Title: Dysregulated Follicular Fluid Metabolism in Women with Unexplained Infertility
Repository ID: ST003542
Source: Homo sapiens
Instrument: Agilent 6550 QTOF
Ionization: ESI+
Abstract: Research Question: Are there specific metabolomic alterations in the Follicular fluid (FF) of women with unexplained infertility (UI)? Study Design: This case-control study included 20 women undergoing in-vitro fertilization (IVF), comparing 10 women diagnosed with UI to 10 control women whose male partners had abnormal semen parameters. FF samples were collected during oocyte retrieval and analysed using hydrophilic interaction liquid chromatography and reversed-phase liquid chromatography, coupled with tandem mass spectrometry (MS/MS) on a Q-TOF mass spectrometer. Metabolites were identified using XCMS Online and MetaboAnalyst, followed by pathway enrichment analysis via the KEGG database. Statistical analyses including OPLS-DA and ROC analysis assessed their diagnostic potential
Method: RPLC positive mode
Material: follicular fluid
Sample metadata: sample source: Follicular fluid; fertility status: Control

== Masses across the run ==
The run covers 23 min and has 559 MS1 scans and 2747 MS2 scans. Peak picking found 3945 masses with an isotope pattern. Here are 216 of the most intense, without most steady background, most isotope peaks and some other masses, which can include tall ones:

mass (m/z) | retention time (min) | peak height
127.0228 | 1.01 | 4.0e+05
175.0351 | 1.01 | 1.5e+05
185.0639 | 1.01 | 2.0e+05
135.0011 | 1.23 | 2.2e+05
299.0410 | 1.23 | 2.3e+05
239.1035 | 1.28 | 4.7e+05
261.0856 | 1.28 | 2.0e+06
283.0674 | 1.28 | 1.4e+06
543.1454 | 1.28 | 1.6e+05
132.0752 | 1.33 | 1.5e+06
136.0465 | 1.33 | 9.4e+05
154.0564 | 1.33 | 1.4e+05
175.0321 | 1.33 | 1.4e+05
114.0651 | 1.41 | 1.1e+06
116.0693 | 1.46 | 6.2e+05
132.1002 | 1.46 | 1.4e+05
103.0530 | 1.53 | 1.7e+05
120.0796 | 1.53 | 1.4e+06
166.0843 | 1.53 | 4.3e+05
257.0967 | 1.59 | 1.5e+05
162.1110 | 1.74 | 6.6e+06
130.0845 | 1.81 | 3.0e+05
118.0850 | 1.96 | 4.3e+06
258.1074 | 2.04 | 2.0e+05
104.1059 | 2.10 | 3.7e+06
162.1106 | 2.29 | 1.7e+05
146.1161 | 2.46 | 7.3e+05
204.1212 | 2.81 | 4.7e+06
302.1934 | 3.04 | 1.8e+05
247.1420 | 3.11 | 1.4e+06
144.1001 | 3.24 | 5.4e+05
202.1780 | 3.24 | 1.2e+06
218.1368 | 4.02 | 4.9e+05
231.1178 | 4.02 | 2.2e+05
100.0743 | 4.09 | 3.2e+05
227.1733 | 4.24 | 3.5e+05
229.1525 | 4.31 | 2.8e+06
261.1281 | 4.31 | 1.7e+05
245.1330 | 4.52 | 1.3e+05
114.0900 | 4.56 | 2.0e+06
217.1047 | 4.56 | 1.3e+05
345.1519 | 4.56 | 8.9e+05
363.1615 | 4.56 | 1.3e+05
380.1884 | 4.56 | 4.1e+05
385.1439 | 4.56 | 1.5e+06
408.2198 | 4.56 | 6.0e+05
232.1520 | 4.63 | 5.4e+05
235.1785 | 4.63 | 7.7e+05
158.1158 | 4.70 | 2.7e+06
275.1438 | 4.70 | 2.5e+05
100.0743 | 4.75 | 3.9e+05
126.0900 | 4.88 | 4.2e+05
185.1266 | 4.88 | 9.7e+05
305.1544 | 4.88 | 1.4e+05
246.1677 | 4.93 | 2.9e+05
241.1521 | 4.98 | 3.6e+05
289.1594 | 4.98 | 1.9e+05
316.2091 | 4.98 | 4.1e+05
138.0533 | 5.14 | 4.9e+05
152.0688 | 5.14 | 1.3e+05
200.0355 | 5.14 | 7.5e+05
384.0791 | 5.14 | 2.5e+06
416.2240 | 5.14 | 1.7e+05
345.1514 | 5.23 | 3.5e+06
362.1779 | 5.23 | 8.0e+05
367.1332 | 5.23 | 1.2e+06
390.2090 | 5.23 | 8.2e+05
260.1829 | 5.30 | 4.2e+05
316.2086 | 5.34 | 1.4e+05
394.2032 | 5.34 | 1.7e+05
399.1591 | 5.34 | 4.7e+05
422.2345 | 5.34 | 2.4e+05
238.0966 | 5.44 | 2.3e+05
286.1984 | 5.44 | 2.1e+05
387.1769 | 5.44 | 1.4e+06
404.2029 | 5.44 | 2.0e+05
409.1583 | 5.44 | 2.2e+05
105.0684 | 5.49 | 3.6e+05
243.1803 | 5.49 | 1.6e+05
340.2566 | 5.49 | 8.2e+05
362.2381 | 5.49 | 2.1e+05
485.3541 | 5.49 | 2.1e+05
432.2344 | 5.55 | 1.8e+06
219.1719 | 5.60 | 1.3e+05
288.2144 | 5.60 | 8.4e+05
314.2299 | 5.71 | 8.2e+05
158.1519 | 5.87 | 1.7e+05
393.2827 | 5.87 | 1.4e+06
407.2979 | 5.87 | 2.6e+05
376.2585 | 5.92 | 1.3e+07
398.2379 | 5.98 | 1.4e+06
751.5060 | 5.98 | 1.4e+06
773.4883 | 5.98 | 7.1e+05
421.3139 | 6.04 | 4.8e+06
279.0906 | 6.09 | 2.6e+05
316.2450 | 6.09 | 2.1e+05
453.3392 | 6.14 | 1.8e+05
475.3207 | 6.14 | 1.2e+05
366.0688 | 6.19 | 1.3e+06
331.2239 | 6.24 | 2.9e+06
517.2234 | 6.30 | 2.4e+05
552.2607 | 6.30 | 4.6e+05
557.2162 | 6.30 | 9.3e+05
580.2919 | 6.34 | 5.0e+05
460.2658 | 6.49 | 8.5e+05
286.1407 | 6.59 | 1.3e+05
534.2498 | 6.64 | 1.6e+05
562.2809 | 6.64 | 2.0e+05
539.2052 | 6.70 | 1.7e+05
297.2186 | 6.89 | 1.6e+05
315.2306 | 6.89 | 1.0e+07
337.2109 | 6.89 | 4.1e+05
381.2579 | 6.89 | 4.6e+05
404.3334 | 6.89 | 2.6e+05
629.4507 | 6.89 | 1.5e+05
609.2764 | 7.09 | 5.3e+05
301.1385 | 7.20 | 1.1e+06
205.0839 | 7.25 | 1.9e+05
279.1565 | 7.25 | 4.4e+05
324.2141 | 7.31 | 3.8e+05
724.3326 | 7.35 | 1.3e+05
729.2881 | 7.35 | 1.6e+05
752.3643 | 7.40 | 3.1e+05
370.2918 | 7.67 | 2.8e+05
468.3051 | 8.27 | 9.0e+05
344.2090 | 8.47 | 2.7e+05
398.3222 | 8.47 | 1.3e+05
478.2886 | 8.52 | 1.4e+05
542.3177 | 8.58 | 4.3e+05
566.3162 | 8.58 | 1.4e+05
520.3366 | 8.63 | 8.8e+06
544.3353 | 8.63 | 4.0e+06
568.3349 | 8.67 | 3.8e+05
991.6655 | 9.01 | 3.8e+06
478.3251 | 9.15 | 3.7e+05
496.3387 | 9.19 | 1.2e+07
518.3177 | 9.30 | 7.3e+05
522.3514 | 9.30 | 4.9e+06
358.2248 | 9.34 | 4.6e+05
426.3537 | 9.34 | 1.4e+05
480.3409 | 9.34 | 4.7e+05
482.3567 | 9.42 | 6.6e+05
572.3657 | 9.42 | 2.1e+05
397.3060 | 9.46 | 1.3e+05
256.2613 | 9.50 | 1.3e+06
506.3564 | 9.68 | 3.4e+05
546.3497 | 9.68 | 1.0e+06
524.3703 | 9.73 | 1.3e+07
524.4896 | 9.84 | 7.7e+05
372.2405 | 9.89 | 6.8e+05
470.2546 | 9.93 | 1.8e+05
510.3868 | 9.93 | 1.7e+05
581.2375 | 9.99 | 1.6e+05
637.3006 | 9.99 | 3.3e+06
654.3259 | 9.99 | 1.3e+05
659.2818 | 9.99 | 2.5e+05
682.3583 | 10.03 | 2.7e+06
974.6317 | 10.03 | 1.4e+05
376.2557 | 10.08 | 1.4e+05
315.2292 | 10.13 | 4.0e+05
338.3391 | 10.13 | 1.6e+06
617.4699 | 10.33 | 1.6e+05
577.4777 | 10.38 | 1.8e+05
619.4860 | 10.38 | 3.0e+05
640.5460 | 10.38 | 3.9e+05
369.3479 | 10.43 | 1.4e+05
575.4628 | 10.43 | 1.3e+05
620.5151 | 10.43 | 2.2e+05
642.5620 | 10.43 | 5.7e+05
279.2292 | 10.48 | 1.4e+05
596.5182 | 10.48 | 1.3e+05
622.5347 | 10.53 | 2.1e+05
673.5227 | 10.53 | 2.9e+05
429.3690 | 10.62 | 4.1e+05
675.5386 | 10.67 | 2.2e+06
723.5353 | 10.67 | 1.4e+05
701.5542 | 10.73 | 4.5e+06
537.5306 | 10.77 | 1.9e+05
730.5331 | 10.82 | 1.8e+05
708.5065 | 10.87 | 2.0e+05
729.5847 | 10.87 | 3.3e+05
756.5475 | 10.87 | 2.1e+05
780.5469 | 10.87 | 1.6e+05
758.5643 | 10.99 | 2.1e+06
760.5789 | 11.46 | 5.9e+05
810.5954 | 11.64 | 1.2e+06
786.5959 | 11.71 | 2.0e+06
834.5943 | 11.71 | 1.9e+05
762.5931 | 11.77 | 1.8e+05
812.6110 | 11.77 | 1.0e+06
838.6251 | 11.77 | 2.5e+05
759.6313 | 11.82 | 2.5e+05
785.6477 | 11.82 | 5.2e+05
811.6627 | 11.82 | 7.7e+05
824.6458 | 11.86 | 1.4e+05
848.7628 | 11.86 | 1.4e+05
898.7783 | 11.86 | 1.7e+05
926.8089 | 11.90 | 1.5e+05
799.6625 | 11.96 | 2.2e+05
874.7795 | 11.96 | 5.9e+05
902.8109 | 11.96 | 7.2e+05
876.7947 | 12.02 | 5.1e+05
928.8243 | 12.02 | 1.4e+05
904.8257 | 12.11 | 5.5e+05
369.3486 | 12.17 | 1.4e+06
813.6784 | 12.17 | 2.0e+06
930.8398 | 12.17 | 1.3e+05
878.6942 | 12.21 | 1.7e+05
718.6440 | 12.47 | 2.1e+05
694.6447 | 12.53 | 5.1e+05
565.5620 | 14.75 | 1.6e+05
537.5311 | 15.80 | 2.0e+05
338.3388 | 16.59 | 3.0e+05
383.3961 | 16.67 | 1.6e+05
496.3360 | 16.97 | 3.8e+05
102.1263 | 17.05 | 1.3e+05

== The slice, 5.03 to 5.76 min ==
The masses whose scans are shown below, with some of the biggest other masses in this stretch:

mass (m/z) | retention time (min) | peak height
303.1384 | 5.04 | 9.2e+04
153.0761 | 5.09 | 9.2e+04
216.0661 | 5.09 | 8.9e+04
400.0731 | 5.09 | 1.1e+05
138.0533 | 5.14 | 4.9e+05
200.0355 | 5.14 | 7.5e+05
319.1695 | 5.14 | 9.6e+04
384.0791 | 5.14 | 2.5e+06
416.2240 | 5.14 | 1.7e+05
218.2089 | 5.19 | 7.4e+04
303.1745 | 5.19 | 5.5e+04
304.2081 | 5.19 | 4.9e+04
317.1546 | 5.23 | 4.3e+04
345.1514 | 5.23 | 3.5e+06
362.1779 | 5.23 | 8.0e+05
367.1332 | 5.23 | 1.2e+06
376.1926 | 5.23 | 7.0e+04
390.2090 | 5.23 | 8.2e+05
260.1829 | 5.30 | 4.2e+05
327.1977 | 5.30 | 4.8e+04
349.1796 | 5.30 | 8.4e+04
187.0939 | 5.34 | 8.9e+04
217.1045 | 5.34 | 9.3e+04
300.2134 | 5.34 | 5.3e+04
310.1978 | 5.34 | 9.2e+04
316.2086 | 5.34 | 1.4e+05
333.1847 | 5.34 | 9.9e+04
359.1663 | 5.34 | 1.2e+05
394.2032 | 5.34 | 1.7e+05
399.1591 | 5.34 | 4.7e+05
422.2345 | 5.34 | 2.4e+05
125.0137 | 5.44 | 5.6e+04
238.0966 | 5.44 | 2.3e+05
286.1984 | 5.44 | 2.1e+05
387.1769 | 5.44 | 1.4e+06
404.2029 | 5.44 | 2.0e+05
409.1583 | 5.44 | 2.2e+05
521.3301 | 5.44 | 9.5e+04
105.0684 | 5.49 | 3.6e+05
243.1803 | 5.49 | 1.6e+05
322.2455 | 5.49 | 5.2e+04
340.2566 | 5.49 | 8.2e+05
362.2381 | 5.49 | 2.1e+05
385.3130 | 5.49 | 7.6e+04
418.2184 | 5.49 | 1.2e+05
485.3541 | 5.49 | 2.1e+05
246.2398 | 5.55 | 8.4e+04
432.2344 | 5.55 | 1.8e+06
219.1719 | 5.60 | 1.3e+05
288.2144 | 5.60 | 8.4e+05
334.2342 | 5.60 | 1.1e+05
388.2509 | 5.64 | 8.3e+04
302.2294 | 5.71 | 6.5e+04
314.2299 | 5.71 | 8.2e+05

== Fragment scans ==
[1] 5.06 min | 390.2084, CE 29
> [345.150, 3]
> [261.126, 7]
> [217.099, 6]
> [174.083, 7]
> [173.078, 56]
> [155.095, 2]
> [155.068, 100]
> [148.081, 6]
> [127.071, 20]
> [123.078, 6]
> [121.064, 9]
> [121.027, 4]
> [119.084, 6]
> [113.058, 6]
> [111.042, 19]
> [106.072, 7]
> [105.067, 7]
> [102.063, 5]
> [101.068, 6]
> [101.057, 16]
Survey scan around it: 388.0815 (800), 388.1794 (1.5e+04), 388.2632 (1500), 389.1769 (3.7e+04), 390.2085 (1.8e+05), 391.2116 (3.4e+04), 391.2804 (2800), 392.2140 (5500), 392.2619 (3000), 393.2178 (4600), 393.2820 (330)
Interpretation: Tentative composition C18H32NO8+. (p = 0.64).
Peak assignments:
113.058 C6H9O2+
119.084 C9H11+
121.027 C7H5O2+
121.064 C8H9O+
123.078 C8H11O+
155.068 C8H11O3+
173.078 C8H13O4+

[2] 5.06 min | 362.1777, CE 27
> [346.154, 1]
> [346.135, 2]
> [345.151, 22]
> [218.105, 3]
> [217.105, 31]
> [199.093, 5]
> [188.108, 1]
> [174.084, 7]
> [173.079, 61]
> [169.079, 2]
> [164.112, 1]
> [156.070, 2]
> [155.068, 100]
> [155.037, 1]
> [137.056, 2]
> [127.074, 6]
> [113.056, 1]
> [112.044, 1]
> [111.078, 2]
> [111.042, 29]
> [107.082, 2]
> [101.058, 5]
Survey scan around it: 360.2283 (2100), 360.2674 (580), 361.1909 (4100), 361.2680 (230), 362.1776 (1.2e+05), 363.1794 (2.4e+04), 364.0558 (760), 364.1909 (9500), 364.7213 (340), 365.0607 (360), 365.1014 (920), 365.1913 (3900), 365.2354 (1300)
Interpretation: Ion formula C16H28NO8+; adduct and structure open. (p = 0.99). Likely class: Carboxylic acids and derivatives.
Peak assignments:
101.058 C5H9O2+
111.042 C6H7O2+
127.074 C7H11O2+
155.068 C8H11O3+
173.079 C8H13O4+
217.105 C10H17O5+
345.151 C16H25O8+

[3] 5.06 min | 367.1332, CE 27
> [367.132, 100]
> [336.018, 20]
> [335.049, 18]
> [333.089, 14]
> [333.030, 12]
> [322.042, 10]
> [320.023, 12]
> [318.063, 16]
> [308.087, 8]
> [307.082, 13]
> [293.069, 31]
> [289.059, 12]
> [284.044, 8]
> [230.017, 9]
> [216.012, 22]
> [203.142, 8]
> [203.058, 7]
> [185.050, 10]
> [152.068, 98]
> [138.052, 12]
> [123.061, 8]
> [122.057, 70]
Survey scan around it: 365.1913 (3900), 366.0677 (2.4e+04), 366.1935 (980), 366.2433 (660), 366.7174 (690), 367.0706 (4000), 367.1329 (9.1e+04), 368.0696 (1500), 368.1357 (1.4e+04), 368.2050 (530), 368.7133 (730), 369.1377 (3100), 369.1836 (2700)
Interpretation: Comes out with scan 2, and together they fit one molecule, C16H24O8, as [M+NH4]+ there and [M+Na]+ here. So this ion is probably C16H24NaO8+.

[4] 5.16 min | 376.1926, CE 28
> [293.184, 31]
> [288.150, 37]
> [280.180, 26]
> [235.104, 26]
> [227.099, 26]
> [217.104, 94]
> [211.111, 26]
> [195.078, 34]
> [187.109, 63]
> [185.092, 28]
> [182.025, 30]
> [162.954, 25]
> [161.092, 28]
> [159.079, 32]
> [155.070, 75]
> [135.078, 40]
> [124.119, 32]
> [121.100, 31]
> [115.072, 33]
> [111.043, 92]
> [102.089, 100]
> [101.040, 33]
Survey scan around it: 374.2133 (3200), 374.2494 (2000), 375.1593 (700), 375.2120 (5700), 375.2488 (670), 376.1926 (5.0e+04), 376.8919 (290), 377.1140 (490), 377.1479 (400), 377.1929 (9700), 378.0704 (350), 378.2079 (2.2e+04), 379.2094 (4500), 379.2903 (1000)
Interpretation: Ion formula C17H30NO8+; adduct and structure open. Another ion of the same compound would help confirm this.

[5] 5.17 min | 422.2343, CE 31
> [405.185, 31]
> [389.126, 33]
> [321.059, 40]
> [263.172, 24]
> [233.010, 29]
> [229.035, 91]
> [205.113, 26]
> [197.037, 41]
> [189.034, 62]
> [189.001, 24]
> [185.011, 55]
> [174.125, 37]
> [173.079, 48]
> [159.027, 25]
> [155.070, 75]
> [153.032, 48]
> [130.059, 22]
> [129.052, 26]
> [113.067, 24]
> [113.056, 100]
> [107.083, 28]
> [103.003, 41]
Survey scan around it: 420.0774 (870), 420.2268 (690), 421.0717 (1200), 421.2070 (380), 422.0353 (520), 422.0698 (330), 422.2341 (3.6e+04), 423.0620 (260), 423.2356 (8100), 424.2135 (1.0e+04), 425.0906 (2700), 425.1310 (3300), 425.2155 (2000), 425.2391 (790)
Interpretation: Tentative composition C19H36NO9+. The call may need more than this one scan.

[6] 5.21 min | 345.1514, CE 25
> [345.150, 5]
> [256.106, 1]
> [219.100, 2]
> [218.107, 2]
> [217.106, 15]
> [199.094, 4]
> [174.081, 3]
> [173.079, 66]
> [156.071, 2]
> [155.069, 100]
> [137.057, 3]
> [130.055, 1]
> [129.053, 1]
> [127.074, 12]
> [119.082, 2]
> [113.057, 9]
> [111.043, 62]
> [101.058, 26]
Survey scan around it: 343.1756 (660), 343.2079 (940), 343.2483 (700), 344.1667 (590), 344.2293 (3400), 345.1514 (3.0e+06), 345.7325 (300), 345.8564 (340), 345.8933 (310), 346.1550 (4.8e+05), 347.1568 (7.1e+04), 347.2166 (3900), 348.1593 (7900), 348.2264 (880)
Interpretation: Elutes with scan 2, and the two masses fit one molecule, C16H24O8, as [M+NH4]+ there and [M+H]+ here. That would make the ion C16H25O8+.
Peak assignments:
101.058 C5H9O2+
111.043 C6H7O2+
127.074 C7H11O2+
155.069 C8H11O3+
173.079 C8H13O4+
217.106 C10H17O5+
345.150 precursor

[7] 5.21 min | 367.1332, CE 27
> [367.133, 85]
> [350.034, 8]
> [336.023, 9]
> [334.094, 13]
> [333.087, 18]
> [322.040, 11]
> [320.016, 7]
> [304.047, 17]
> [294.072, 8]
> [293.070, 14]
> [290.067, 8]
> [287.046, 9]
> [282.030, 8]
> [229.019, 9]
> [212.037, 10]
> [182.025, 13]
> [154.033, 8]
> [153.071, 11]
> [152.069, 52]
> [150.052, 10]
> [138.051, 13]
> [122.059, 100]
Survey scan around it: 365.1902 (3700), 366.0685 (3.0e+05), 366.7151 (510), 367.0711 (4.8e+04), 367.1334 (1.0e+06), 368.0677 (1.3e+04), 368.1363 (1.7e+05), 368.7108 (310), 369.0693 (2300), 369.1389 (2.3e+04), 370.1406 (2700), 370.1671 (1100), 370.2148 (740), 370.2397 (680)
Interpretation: Comes out with scan 2, and the two masses fit one molecule, C16H24O8, as [M+NH4]+ there and [M+Na]+ here. The ion is then C16H24NaO8+.

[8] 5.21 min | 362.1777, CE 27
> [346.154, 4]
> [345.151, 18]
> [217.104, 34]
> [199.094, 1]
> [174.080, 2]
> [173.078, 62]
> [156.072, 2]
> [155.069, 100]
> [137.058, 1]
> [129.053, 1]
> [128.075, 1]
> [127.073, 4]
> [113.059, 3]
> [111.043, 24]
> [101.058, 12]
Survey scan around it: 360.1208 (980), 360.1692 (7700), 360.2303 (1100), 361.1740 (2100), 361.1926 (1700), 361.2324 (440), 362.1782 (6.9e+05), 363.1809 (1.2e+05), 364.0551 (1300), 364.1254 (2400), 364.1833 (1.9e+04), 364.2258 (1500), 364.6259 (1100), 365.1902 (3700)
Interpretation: Ion formula C16H28NO8+; adduct and structure open. (p = 0.99). Likely class: Carboxylic acids and derivatives.
Peak assignments:
101.058 C5H9O2+
111.043 C6H7O2+
127.073 C7H11O2+
155.069 C8H11O3+
173.078 C8H13O4+
217.104 C10H17O5+
345.151 C16H25O8+

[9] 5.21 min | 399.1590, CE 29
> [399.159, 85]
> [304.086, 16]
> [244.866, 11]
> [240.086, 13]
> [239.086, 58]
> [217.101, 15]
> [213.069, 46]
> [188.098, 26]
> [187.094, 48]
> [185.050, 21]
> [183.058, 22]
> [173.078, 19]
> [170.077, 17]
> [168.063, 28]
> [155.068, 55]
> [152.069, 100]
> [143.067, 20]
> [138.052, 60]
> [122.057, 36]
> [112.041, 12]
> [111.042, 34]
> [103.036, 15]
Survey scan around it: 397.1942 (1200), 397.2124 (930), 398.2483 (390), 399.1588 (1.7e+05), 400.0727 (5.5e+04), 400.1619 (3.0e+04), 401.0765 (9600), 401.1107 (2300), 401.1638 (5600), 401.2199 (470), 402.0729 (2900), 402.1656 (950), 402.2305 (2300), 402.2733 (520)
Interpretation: Ion formula C17H28NaO9+; adduct and structure open. Another ion of the same compound would help confirm this.

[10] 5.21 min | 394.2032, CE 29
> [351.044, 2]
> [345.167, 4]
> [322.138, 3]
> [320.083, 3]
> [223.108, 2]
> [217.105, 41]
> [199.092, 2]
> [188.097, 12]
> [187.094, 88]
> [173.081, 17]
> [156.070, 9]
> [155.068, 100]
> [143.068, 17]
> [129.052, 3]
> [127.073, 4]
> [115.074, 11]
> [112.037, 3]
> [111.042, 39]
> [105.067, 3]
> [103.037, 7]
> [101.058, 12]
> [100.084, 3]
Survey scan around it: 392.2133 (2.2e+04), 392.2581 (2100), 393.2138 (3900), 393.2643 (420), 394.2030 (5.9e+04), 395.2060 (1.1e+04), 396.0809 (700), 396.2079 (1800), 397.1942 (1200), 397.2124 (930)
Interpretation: Ion C17H32NO9+, likely [M+NH4]+ of C17H28O9; structure open. (p = 0.96). Likely class: Carboxylic acids and derivatives.
Peak assignments:
101.058 C5H9O2+
103.037 C4H7O3+
111.042 C6H7O2+
115.074 C6H11O2+
143.068 C7H11O3+
155.068 C8H11O3+
173.081 C11H11NO+•
187.094 C9H15O4+
217.105 C10H17O5+
Candidates for C17H28O9 [M+NH4]+, with the chance of each:
14% COC(=O)CCCCC(=O)OCCOCCOC(=O)CCCCC(=O)O (in silico)
86% not listed

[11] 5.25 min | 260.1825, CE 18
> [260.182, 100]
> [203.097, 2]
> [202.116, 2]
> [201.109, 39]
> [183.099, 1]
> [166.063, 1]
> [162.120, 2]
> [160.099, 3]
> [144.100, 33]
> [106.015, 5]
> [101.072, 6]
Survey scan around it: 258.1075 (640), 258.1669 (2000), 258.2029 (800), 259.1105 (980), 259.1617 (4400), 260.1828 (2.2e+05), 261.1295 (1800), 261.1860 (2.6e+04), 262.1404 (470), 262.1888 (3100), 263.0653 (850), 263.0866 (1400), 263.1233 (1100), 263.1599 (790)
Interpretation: Tentative composition C13H26NO4+. (p = 0.63).
Peak assignments:
144.100 C7H14NO2+
201.109 C10H17O4+
260.182 precursor

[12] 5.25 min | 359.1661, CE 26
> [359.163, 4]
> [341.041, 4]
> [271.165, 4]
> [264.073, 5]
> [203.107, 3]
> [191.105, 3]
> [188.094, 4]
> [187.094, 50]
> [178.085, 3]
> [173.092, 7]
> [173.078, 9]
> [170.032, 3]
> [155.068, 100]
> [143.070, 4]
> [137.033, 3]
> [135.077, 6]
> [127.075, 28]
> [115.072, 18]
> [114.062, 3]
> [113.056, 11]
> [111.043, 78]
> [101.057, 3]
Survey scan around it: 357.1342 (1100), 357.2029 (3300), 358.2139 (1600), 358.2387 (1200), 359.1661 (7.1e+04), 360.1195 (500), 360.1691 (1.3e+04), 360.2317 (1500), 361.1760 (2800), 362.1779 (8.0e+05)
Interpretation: Appears at about the same time as scan 10, and the two masses fit one molecule, C17H28O9, as [M+NH4]+ there and [M+H-H2O]+ here. That would make the ion C17H27O8+.
Peak assignments:
111.043 C6H7O2+
127.075 C7H11O2+
143.070 C7H11O3+
155.068 C8H11O3+
173.078 C8H13O4+
187.094 C9H15O4+
359.163 precursor

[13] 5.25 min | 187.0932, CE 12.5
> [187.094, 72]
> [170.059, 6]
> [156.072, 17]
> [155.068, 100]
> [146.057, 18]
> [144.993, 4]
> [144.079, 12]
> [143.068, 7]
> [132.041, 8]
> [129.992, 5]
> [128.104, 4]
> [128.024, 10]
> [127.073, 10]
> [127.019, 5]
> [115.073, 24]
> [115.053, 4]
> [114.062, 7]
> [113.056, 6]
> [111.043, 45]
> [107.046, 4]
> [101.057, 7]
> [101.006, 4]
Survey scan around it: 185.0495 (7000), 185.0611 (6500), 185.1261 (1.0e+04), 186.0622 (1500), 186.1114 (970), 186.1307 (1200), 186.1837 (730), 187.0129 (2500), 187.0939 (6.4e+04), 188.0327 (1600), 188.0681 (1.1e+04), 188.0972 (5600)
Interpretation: Comes out with scan 10, which has this ion among its fragments, so it may be a piece broken off in the ion source. Going by this scan only: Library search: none. Formula: undetermined. Neutral losses: CH4O to 155.068.

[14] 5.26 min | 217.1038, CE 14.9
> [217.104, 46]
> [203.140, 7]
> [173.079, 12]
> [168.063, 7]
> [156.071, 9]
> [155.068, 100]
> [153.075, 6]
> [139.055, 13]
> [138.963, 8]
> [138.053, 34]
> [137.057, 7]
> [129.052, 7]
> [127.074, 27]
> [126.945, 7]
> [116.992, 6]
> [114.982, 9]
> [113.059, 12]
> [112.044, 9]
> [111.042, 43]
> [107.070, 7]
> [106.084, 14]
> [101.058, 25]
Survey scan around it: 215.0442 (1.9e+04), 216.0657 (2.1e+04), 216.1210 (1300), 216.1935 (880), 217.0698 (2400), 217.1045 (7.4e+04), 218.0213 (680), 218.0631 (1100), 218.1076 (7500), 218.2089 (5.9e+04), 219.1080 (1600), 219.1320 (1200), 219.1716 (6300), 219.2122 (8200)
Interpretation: Appears at about the same time as scan 10, which has this ion among its fragments, so it may be a piece formed before the scan. From this scan alone: Ion formula C10H17O5+; adduct and structure open. May be an in-source fragment. (p = 0.98).
Peak assignments:
101.058 C5H9O2+
111.042 C6H7O2+
113.059 C6H9O2+
127.074 C7H11O2+
129.052 C6H9O3+
137.057 C8H9O2+
155.068 C8H11O3+
173.079 C8H13O4+
217.104 precursor

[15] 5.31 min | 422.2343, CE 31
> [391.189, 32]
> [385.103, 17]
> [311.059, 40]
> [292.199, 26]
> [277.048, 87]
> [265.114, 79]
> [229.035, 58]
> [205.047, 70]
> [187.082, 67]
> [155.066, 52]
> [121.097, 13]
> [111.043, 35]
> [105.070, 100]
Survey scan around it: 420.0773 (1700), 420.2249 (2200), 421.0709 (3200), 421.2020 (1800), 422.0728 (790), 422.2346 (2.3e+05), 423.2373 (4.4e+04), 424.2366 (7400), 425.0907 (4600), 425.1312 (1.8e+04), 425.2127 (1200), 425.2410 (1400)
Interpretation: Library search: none. Formula: undetermined. Neutral losses: CH5N to 391.189. Low-mass fragments fit 111.043 C6H7O2+.

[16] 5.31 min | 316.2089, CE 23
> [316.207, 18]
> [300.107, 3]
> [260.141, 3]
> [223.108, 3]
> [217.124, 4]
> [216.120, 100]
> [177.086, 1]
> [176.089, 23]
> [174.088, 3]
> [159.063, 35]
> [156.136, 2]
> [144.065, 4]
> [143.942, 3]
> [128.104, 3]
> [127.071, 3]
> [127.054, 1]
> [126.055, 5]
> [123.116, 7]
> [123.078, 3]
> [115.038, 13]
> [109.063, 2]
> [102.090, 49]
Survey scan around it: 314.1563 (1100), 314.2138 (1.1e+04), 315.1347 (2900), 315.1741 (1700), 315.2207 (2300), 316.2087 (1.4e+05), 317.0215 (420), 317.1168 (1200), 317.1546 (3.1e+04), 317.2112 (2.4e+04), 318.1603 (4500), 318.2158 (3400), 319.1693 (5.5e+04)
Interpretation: [M+H]+ of C16H29NO5; best candidate, uncertain: COC(=O)CCC(=O)OCCN1C(C)(C)CC(O)CC1(C)C. (p = 0.63).
Peak assignments:
102.090 C5H12NO+
115.038 C5H7O3+
123.116 C9H15+
159.063 C7H11O4+
176.089 C7H14NO4+
216.120 C10H18NO4+
316.207 precursor
Candidates for C16H29NO5 [M+H]+, with the chance of each:
63% COC(=O)CCC(=O)OCCN1C(C)(C)CC(O)CC1(C)C
6% C=C(CC(=O)OC)OOCCN1C(C)(C)CC(O)CC1(C)C
3% COC(=O)CCC(=O)OCCN1C(C)(C)CCC(O)C1(C)C
28% not listed

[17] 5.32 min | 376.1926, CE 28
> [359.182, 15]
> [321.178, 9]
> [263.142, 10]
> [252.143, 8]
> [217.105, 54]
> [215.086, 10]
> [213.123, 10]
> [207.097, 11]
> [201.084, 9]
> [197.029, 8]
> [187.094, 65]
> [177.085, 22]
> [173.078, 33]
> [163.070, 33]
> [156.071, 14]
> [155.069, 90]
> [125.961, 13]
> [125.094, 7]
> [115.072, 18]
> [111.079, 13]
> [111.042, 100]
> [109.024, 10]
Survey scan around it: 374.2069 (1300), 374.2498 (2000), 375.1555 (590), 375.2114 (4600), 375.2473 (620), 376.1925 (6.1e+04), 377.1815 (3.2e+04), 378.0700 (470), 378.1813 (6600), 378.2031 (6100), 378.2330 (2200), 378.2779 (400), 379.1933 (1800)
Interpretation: Ion formula C17H30NO8+; adduct and structure open. Another ion of the same compound would help confirm this. (p = 0.98).
Peak assignments:
111.042 C6H7O2+
111.079 C7H11O+
125.094 C8H13O+
155.069 C8H11O3+
173.078 C8H13O4+
187.094 C9H15O4+
217.105 C10H17O5+
252.143 C10H22NO6+

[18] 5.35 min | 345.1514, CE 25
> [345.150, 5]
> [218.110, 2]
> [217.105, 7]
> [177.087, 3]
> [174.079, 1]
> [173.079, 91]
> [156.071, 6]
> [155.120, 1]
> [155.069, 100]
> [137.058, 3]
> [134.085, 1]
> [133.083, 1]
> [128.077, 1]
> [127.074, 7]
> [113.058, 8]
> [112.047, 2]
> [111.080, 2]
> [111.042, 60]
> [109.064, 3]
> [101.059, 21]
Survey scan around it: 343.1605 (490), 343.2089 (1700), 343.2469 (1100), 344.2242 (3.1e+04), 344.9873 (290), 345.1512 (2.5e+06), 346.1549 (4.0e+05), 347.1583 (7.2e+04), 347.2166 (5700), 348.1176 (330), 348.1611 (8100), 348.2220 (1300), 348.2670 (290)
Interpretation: This mass peaks at the same time as that of scan 2, and together they fit one molecule, C16H24O8, as [M+NH4]+ there and [M+H]+ here. So this ion is probably C16H25O8+.
Peak assignments:
101.059 C5H9O2+
111.042 C6H7O2+
113.058 C6H9O2+
127.074 C7H11O2+
155.069 C8H11O3+
173.079 C8H13O4+
217.105 C10H17O5+
345.150 precursor

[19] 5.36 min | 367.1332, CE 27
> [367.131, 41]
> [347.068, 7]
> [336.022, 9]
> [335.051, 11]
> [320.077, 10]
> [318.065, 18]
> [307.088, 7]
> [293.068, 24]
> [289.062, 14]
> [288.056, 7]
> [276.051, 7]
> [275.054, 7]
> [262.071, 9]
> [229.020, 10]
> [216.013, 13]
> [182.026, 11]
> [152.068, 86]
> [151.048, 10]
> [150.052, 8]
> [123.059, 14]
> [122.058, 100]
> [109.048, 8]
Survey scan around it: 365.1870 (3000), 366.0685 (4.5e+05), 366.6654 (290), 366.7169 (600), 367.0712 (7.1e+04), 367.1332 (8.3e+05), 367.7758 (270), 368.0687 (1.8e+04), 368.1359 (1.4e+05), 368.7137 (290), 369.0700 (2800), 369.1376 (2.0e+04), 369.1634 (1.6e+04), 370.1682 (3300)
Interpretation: This mass peaks at the same time as that of scan 2, and together they fit one molecule, C16H24O8, as [M+NH4]+ there and [M+Na]+ here. So this ion is probably C16H24NaO8+.

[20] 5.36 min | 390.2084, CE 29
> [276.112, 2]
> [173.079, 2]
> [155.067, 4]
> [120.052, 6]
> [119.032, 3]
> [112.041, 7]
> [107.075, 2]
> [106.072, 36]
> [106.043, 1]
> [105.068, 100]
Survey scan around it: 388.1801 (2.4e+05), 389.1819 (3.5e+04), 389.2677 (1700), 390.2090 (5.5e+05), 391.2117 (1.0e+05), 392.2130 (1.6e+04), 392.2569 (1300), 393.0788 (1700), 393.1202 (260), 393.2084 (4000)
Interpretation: Tentative composition C18H32NO8+. The call may need more than this one scan. (p = 0.71).
Peak assignments:
105.068 C8H9+

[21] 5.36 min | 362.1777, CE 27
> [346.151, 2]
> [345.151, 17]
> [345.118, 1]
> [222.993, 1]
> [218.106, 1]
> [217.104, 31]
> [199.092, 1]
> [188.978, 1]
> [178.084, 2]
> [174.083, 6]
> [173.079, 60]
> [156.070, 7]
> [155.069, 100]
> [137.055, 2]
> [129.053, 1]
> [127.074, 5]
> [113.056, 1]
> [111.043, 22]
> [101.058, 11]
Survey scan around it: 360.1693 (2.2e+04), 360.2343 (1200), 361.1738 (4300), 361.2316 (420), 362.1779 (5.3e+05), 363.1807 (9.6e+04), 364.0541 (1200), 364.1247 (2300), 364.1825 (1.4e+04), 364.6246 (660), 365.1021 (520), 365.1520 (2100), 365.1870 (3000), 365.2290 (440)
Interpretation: Ion formula C16H28NO8+; adduct and structure open. (p = 0.99). Likely class: Carboxylic acids and derivatives.
Peak assignments:
101.058 C5H9O2+
111.043 C6H7O2+
127.074 C7H11O2+
155.069 C8H11O3+
173.079 C8H13O4+
217.104 C10H17O5+
345.151 C16H25O8+

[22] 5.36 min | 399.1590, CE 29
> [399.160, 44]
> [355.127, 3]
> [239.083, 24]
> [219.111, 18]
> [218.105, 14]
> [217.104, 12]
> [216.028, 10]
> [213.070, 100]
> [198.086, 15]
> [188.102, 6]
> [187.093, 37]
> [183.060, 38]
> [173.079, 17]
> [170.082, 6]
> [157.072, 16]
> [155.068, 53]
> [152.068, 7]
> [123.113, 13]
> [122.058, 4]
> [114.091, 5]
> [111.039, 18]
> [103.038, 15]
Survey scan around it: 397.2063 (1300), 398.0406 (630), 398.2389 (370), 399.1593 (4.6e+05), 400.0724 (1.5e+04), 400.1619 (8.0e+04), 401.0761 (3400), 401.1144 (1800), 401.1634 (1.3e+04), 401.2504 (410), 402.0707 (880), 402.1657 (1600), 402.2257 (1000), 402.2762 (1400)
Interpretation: Elutes with scan 10, and the two masses fit one molecule, C17H28O9, as [M+NH4]+ there and [M+Na]+ here. So this ion is probably C17H28NaO9+.
Peak assignments:
103.038 C4H7O3+
155.068 C8H11O3+
173.079 C8H13O4+
183.060 C7H12NaO4+
187.093 C9H15O4+
198.086 C10H14O4+•
213.070 C8H14NaO5+
217.104 C10H17O5+
399.160 precursor

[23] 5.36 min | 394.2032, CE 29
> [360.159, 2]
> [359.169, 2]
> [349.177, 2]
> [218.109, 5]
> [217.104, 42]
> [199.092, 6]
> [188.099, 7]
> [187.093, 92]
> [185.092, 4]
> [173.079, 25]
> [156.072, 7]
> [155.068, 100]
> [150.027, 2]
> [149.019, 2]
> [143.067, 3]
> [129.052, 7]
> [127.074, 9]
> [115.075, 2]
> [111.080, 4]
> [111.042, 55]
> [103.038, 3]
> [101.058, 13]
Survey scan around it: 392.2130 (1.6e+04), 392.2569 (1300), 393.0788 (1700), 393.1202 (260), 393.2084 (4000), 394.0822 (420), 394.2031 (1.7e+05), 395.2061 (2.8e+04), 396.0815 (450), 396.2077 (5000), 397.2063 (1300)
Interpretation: Ion C17H32NO9+, likely [M+NH4]+ of C17H28O9; structure open. (p = 0.97). Likely class: Carboxylic acids and derivatives.
Peak assignments:
101.058 C5H9O2+
111.042 C6H7O2+
127.074 C7H11O2+
129.052 C6H9O3+
155.068 C8H11O3+
173.079 C8H13O4+
187.093 C9H15O4+
217.104 C10H17O5+
Candidates for C17H28O9 [M+NH4]+, with the chance of each:
14% COC(=O)CCCCC(=O)OCCOCCOC(=O)CCCCC(=O)O (in silico)
86% not listed

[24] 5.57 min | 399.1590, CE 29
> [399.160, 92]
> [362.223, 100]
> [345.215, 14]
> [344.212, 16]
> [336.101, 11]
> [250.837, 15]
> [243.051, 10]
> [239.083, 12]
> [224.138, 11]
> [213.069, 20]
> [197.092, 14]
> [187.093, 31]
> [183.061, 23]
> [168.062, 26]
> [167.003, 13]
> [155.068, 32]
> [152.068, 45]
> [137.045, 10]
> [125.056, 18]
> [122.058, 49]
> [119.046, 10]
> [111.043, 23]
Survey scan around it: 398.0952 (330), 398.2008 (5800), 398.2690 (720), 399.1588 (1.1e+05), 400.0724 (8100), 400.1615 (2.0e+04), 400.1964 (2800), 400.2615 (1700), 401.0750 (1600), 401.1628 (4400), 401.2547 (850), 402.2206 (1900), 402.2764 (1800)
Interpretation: This mass peaks at the same time as that of scan 10, and the two masses fit one molecule, C17H28O9, as [M+NH4]+ there and [M+Na]+ here. From this scan alone: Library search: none. Formula: undetermined. Low-mass fragments fit 111.043 C6H7O2+.

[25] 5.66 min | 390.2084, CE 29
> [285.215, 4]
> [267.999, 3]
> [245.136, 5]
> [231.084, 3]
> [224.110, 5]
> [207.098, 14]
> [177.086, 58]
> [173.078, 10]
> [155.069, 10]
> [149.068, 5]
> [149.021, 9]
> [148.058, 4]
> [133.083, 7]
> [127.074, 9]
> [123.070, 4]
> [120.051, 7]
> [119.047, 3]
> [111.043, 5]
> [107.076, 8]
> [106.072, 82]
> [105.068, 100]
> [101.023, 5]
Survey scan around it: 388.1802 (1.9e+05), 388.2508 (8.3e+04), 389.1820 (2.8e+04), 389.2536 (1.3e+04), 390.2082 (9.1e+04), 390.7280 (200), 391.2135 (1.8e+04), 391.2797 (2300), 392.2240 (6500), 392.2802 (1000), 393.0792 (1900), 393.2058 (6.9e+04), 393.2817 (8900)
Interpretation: Tentative composition C18H32NO8+. The call may need more than this one scan.

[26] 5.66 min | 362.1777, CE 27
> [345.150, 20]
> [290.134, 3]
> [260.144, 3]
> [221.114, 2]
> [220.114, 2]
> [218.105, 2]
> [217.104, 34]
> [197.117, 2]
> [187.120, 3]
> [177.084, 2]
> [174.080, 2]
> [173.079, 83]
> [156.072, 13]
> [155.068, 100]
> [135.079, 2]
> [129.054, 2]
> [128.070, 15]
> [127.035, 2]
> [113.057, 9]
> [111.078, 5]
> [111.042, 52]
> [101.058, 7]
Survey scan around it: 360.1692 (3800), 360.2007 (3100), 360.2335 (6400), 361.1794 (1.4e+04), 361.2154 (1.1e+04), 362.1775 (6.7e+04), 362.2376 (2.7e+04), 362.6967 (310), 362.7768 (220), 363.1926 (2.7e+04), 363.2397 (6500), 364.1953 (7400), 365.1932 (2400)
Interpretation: Ion formula C16H28NO8+; adduct and structure open. (p = 0.99). Likely class: Carboxylic acids and derivatives.
Peak assignments:
101.058 C5H9O2+
111.042 C6H7O2+
155.068 C8H11O3+
173.079 C8H13O4+
217.104 C10H17O5+
345.150 C16H25O8+

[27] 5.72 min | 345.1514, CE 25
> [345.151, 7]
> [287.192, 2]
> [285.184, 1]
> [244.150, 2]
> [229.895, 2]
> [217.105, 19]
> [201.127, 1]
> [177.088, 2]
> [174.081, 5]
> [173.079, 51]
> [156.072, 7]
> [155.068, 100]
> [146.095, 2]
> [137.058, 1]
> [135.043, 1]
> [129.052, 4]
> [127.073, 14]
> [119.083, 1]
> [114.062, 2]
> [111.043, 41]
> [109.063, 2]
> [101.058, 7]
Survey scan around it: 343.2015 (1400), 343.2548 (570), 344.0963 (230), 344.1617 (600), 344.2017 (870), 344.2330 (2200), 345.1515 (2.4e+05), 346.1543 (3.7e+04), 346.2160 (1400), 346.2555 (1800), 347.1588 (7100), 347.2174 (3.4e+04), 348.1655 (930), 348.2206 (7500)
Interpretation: This mass peaks at the same time as that of scan 2, and together they fit one molecule, C16H24O8, as [M+NH4]+ there and [M+H]+ here. So this ion is probably C16H25O8+.
Peak assignments:
101.058 C5H9O2+
111.043 C6H7O2+
127.073 C7H11O2+
129.052 C6H9O3+
155.068 C8H11O3+
173.079 C8H13O4+
217.105 C10H17O5+
345.151 precursor

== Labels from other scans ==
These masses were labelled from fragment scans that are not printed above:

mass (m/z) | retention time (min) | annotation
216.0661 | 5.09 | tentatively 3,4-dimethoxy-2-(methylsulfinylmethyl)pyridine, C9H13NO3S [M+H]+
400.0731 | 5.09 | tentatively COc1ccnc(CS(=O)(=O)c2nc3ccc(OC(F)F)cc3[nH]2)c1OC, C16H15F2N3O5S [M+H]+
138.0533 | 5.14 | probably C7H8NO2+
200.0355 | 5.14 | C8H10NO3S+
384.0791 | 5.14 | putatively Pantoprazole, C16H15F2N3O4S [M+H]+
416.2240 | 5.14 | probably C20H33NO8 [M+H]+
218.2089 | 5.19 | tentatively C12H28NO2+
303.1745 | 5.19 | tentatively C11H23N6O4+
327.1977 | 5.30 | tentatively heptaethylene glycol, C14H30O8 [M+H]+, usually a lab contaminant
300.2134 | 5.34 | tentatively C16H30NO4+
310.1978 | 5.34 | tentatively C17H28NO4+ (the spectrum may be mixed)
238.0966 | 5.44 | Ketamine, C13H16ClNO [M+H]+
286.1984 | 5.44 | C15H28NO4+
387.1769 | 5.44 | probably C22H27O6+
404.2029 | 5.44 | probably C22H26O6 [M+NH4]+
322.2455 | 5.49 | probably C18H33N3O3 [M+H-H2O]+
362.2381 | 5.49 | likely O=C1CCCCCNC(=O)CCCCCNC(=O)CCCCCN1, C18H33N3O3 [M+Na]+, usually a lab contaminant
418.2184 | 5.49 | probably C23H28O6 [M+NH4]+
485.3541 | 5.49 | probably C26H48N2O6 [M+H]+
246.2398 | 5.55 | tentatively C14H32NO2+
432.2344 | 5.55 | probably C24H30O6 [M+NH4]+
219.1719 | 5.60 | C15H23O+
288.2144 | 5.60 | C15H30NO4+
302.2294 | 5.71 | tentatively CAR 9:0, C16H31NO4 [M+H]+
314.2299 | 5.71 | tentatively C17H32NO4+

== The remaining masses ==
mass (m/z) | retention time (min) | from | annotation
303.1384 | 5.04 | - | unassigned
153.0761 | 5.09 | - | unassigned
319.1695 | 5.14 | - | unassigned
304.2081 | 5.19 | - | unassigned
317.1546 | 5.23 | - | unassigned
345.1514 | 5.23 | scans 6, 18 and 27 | tentatively C16H25O8+, which with 367.1332 and 362.1779 fits [M+H]+ of C16H24O8
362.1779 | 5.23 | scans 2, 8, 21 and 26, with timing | probably [M+NH4]+ of the molecule that gives 345.1514 (tentatively C16H24O8)
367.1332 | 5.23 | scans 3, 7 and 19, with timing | probably [M+Na]+ of the molecule that gives 345.1514 (tentatively C16H24O8)
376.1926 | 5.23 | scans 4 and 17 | probably C17H30NO8+
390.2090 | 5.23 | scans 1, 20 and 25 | tentatively C18H32NO8+
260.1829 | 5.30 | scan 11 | tentatively C13H26NO4+
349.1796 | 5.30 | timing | probably [M+Na]+ of the molecule that gives 327.1977 (tentatively heptaethylene glycol), usually a lab contaminant
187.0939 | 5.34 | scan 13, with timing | probably an in-source fragment of the molecule that gives 399.1591 (C17H28O9)
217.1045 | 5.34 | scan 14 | probably C10H17O5+
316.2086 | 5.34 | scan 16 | tentatively COC(=O)CCC(=O)OCCN1C(C)(C)CC(O)CC1(C)C, C16H29NO5 [M+H]+, usually a lab contaminant
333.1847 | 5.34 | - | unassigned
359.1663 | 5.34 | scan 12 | tentatively C17H27O8+
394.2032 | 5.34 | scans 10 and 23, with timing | probably [M+NH4]+ of the molecule that gives 399.1591 (C17H28O9)
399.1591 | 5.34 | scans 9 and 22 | probably C17H28O9 [M+Na]+
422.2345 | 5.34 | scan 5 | tentatively C19H36NO9+
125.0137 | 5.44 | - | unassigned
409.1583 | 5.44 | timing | probably [M+Na]+ of the molecule that gives 404.2029 (C22H26O6)
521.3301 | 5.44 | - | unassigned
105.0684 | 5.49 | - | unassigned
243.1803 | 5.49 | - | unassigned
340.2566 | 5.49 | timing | probably [M+H]+ of the molecule that gives 362.2381 (likely O=C1CCCCCNC(=O)CCCCCNC(=O)CCCCCN1), usually a lab contaminant
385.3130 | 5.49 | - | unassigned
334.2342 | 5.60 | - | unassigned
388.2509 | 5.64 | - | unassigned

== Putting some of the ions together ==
- At 5.23 min, 3 masses probably come from one molecule, C16H24O8: 345.1514 [M+H]+, 367.1332 [M+Na]+ and 362.1779 [M+NH4]+.
- At 5.30 min, 2 masses probably come from one molecule, tentatively heptaethylene glycol (C14H30O8), usually a lab contaminant: 327.1977 [M+H]+ and 349.1796 [M+Na]+.
- At 5.34 min, 3 masses probably come from one molecule, C17H28O9: 399.1591 [M+Na]+, 394.2032 [M+NH4]+ and 187.0939 fragment.
- At 5.44 min, 2 masses probably come from one molecule, C22H26O6: 404.2029 [M+NH4]+ and 409.1583 [M+Na]+.
- At 5.49 min, 2 masses probably come from one molecule, likely O=C1CCCCCNC(=O)CCCCCNC(=O)CCCCCN1 (C18H33N3O3), usually a lab contaminant: 362.2381 [M+Na]+ and 340.2566 [M+H]+.